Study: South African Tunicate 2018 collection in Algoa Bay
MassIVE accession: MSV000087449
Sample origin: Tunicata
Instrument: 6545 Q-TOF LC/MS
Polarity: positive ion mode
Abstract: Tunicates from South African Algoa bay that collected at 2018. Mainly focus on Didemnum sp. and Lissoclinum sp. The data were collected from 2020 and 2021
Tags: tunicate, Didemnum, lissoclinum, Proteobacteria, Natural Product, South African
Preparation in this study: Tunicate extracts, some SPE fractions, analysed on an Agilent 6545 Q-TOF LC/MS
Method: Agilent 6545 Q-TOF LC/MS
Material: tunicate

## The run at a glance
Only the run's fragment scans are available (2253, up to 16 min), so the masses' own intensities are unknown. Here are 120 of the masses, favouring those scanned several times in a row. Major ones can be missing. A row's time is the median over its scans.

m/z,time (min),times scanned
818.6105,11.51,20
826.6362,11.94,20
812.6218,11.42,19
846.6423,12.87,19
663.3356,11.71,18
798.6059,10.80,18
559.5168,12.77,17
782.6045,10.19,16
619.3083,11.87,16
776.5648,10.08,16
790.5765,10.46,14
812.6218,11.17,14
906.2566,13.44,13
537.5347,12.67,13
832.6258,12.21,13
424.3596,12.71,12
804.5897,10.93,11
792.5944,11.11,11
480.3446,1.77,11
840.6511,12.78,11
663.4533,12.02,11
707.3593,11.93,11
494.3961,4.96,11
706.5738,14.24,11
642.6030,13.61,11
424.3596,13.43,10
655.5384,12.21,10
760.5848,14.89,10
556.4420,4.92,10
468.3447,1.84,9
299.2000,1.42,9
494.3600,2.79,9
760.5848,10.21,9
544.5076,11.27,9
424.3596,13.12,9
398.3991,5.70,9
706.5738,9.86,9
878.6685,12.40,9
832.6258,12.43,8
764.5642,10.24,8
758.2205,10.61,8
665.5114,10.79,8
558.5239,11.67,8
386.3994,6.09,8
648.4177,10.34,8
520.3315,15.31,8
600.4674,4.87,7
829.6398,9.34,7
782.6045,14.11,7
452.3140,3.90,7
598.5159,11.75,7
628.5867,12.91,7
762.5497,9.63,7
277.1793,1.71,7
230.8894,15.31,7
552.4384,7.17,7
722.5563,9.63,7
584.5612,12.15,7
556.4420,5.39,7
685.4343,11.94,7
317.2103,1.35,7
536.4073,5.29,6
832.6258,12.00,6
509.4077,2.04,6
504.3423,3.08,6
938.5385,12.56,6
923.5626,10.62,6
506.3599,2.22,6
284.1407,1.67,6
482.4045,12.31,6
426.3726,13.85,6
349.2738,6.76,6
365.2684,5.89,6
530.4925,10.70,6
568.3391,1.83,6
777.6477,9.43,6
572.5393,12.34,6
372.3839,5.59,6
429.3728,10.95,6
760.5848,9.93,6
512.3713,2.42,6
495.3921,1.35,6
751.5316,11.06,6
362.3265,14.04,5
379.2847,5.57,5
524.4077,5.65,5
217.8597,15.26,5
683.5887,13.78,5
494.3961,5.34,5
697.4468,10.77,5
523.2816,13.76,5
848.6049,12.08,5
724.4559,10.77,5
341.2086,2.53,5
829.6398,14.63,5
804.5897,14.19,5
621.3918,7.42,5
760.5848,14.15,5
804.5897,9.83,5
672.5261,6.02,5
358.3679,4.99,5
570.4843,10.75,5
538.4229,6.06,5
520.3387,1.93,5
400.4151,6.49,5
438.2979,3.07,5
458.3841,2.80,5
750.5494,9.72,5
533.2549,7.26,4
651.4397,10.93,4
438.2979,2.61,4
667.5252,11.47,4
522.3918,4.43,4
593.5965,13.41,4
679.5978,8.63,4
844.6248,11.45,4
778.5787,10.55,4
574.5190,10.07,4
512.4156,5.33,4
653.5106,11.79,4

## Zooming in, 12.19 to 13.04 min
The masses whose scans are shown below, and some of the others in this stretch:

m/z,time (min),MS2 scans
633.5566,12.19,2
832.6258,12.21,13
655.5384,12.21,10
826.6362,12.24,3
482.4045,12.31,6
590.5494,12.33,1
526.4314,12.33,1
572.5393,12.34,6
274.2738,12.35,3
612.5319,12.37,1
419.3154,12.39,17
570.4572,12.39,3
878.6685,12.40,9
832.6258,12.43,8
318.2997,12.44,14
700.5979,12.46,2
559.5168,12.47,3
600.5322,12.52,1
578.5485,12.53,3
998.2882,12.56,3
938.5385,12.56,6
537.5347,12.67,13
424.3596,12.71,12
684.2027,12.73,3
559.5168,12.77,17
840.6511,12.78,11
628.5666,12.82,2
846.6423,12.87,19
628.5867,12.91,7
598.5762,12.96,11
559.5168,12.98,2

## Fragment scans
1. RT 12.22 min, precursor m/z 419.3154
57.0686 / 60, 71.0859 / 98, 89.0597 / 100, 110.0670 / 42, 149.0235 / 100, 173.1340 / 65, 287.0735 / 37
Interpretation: Likely formula C26H42O4 ([M+H]+, ion C26H43O4+).
Candidates for C26H42O4 [M+H]+, with the chance of each: Diisononyl phthalate, CC(C)CCCCCCOC(=O)c1ccccc1C(=O)OCCCCCCC(C)C 0.21; Octyl decyl phthalate, CCCCCCCCCCOC(=O)c1ccccc1C(=O)OCCCCCCCC 0.05; Bis(3,5,5-trimethylhexyl) phthalate, CC(CCOC(=O)c1ccccc1C(=O)OCCC(C)CC(C)(C)C)CC(C)(C)C 0.04; other 0.70
Peak assignments: 71.0859 = C5H11+; 149.0235 = C8H5O3+

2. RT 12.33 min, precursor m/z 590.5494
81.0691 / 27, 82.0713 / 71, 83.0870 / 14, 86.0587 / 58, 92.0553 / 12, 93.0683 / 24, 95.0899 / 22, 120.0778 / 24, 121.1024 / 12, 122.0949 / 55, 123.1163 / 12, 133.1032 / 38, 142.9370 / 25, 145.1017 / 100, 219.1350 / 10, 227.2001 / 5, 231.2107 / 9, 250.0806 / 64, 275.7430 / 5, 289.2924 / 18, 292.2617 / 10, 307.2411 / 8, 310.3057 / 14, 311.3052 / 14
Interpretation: Best ion formula, uncertain: C38H72NO3+. This ion alone may not settle the call.

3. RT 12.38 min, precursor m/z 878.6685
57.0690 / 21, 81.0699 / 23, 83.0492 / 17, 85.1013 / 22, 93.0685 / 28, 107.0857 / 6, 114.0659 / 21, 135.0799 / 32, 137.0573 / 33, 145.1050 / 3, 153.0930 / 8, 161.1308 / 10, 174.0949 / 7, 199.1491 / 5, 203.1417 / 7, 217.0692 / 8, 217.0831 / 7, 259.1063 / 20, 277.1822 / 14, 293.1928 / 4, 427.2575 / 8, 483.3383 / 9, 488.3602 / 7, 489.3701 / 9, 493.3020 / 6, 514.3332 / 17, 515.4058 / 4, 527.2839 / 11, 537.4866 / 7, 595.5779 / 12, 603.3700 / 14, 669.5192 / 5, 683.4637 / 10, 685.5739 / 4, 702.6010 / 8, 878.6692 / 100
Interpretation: Best ion formula, uncertain: C49H93NNaO10+.
Candidates for C49H93NO10 [M+Na]+, with the chance of each: CCCCCCCCCC=CC(O)C(COC1OC(CO)C(O)C(O)C1O)NC(=O)CCCCCCCCCCCCCOC(=O)CCCCCCCCCCCCCC 0.18; CCCCCCCCCC=CC(O)C(COC1OC(CO)C(O)C(O)C1O)NC(=O)CCCCCCCCCCCCCCOC(=O)CCCCCCCCCCCCC 0.13; gracilarioside, CCCCCCCCCCCCCCCCCCCCCCCC(O)C(=O)NC(COC1OC(CO)C(O)C(O)C1O)C(O)C(O)CC=CCCCCC1CC1CCCC 0.07; other 0.62
Peak assignments: 57.0690 = C4H9+; 81.0699 = C6H9+; 83.0492 = C5H7O+; 85.1013 = C6H13+; 107.0857 = C8H11+; 135.0799 = C9H11O+; 137.0573 = C6H10NaO2+; 203.1417 = C14H19O+; 217.0692 = C9H13O6+; 217.0831 = C11H14NaO3+; 277.1822 = C20H23N+•; 493.3020 = C24H45O10+; 515.4058 = C31H56NaO4+; 527.2839 = C25H44NaO10+; 669.5192 = C38H71NO8+•; 685.5739 = C42H78NaO5+; 878.6692 = C49H93NNaO10+ precursor

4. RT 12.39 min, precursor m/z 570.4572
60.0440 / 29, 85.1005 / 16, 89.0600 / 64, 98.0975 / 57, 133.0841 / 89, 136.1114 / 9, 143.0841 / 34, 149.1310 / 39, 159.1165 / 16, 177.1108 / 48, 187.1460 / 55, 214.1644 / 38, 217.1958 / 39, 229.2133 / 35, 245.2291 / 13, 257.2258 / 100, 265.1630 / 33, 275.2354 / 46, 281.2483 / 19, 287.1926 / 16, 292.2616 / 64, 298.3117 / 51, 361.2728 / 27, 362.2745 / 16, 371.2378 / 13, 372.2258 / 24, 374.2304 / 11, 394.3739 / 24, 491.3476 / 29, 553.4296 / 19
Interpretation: Best ion formula, uncertain: C29H64NO9+. The call may need more than this one scan.

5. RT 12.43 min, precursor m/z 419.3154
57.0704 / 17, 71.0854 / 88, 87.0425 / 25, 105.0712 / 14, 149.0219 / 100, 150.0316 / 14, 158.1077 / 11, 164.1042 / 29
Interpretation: Likely formula C26H42O4 ([M+H]+, ion C26H43O4+).
Peak assignments: 57.0704 = C4H9+; 71.0854 = C5H11+; 149.0219 = C8H5O3+; 150.0316 = C8H6O3+•; 158.1077 = C12H14+•

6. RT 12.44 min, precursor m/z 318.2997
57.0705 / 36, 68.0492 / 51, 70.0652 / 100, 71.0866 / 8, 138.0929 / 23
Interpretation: The ion is C18H40NO3+.
Peak assignments: 57.0705 = C4H9+

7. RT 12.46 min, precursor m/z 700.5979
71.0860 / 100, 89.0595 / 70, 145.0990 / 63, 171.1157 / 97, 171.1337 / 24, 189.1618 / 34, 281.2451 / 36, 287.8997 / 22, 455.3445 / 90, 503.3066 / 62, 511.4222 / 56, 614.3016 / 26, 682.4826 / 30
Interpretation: Small ions: 171.1157 C13H15+, 89.0595 C4H9O2+, 71.0860 C5H11+. Often a marker: 89.0595 (polyethylene glycol unit); isomers are possible. No confident formula. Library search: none.

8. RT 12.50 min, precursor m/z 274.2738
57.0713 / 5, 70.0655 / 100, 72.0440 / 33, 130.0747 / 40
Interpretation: The ion is C16H36NO2+.

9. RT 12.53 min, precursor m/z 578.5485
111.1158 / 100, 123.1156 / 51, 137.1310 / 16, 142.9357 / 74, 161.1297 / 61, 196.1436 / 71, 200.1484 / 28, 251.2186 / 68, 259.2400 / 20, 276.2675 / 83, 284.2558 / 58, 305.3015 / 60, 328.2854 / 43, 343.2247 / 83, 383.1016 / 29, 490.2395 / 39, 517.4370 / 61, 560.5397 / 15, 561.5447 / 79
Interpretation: Small ions: 123.1156 C9H15+, 111.1158 C8H15+. No confident formula. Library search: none.

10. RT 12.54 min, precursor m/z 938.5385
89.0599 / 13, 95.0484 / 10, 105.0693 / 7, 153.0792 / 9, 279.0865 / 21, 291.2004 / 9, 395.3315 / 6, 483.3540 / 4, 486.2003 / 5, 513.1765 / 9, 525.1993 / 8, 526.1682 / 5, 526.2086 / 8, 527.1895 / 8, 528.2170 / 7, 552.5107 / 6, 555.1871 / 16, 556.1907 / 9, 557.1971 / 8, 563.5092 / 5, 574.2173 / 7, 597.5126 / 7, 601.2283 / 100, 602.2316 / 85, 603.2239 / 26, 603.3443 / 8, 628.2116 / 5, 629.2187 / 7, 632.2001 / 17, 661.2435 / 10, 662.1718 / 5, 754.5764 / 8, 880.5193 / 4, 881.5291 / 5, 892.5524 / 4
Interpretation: Small ions: 105.0693 C8H9+, 89.0599 C4H9O2+. No confident formula. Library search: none.

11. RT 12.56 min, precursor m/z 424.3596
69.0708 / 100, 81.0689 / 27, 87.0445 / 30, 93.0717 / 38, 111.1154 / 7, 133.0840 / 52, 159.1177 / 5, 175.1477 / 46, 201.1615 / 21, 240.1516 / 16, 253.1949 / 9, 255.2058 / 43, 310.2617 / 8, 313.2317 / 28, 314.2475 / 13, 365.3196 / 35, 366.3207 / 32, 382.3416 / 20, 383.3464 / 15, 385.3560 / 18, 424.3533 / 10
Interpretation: Small ions: 87.0445 C4H7O2+, 81.0689 C6H9+. No confident formula. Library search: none.

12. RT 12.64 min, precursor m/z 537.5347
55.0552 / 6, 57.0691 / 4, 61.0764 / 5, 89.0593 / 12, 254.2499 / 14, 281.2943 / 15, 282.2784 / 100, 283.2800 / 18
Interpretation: Likely formula C34H68N2O2 ([M+H]+, ion C34H69N2O2+).
Candidates for C34H68N2O2 [M+H]+, with the chance of each: N-[2-(hexadecanoylamino)ethyl]hexadecanamide, CCCCCCCCCCCCCCCC(=O)NCCNC(=O)CCCCCCCCCCCCCCC 0.50; other 0.50
Peak assignments: 57.0691 = C4H9+; 61.0764 = C2H9N2+; 281.2943 = C18H37N2+; 282.2784 = C18H36NO+

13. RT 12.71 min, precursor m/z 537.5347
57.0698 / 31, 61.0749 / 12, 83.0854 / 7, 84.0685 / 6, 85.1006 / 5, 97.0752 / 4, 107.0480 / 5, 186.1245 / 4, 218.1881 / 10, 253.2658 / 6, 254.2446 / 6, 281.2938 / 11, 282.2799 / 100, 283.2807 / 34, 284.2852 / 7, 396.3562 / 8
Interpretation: Likely formula C34H68N2O2 ([M+H]+, ion C34H69N2O2+).
Candidates for C34H68N2O2 [M+H]+, with the chance of each: N-[2-(hexadecanoylamino)ethyl]hexadecanamide, CCCCCCCCCCCCCCCC(=O)NCCNC(=O)CCCCCCCCCCCCCCC 0.50; other 0.50
Peak assignments: 57.0698 = C4H9+; 61.0749 = C2H9N2+; 83.0854 = C6H11+; 85.1006 = C6H13+; 97.0752 = C5H9N2+; 107.0480 = C7H7O+; 281.2938 = C18H37N2+; 282.2799 = C18H36NO+

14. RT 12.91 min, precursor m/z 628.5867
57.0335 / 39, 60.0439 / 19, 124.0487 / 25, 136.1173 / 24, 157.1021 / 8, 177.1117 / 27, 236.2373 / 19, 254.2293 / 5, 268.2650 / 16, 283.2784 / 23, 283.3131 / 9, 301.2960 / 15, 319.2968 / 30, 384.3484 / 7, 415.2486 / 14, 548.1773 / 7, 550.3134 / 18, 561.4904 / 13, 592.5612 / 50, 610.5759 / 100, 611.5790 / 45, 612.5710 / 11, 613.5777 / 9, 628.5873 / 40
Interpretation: Likely the lipid Cer 38:0;O4 (C38H77NO5, [M+H]+).
Peak assignments: 57.0335 = C3H5O+; 60.0439 = C2H6NO+; 236.2373 = C16H30N+; 319.2968 = C22H39O+; 384.3484 = C23H46NO3+; 592.5612 = C38H74NO3+ (loss of 2 H2O); 610.5759 = C38H76NO4+ (loss of H2O); 628.5873 = C38H78NO5+ precursor

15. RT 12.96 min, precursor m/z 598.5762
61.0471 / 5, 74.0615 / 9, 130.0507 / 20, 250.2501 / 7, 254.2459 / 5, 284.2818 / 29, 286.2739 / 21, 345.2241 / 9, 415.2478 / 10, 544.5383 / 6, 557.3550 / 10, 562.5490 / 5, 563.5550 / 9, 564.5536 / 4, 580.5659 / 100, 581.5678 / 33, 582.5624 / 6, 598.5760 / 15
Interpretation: The ion is C37H76NO4+.
Peak assignments: 254.2459 = C16H32NO+; 286.2739 = C17H36NO2+; 580.5659 = C37H74NO3+ (loss of H2O); 598.5760 = C37H76NO4+ precursor

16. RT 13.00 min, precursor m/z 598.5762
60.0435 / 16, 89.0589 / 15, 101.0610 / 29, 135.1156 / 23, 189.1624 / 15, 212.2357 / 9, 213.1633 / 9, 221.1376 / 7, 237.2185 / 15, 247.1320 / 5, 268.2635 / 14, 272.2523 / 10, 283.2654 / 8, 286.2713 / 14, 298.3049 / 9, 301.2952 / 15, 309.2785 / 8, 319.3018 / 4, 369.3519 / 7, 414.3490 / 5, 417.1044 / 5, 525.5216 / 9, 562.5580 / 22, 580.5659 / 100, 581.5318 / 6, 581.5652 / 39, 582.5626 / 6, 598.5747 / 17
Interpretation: A weak lead: Cer 37:0;O3, C37H75NO4, [M+H]+.
Peak assignments: 60.0435 = C2H6NO+; 135.1156 = C10H15+; 189.1624 = C14H21+; 212.2357 = C14H30N+; 213.1633 = C16H21+; 268.2635 = C17H34NO+; 309.2785 = C20H37O2+; 525.5216 = C34H69O3+ (loss of C3H7NO); 580.5659 = C37H74NO3+ (loss of H2O); 598.5747 = C37H76NO4+ precursor

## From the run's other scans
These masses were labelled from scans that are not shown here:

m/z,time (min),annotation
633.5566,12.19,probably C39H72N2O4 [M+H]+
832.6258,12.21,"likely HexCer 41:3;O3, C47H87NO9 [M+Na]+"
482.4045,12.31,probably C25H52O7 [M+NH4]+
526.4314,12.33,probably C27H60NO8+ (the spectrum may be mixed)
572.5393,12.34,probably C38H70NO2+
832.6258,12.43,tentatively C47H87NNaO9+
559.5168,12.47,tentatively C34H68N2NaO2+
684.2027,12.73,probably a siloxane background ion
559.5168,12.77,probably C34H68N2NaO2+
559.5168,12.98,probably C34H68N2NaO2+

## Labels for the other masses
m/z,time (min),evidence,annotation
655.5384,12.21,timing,probably [M+Na]+ of the molecule that gives 633.5566 (C39H72N2O4)
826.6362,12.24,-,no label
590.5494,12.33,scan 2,tentatively C38H72NO3+
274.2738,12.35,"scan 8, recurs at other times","C16H36NO2+ (perhaps background, or a peak's tail)"
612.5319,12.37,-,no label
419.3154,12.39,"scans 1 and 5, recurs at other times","probably C26H42O4 [M+H]+ (perhaps background, or a peak's tail)"
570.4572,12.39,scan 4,tentatively C29H64NO9+
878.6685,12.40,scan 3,tentatively C49H93NNaO10+
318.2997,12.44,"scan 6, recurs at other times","C18H40NO3+ (perhaps background, or a peak's tail)"
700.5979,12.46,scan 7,no label
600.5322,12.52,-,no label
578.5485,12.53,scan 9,no label
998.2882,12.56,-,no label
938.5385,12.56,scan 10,no label
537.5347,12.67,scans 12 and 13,probably C34H68N2O2 [M+H]+
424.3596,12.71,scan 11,no label
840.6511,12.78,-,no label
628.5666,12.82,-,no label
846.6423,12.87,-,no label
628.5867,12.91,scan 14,"likely Cer 38:0;O4, C38H77NO5 [M+H]+"
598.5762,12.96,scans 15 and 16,"tentatively Cer 37:0;O3, C37H75NO4 [M+H]+"

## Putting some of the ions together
- At 12.19 min, 2 masses probably come from one molecule, C39H72N2O4: 633.5566 [M+H]+ and 655.5384 [M+Na]+.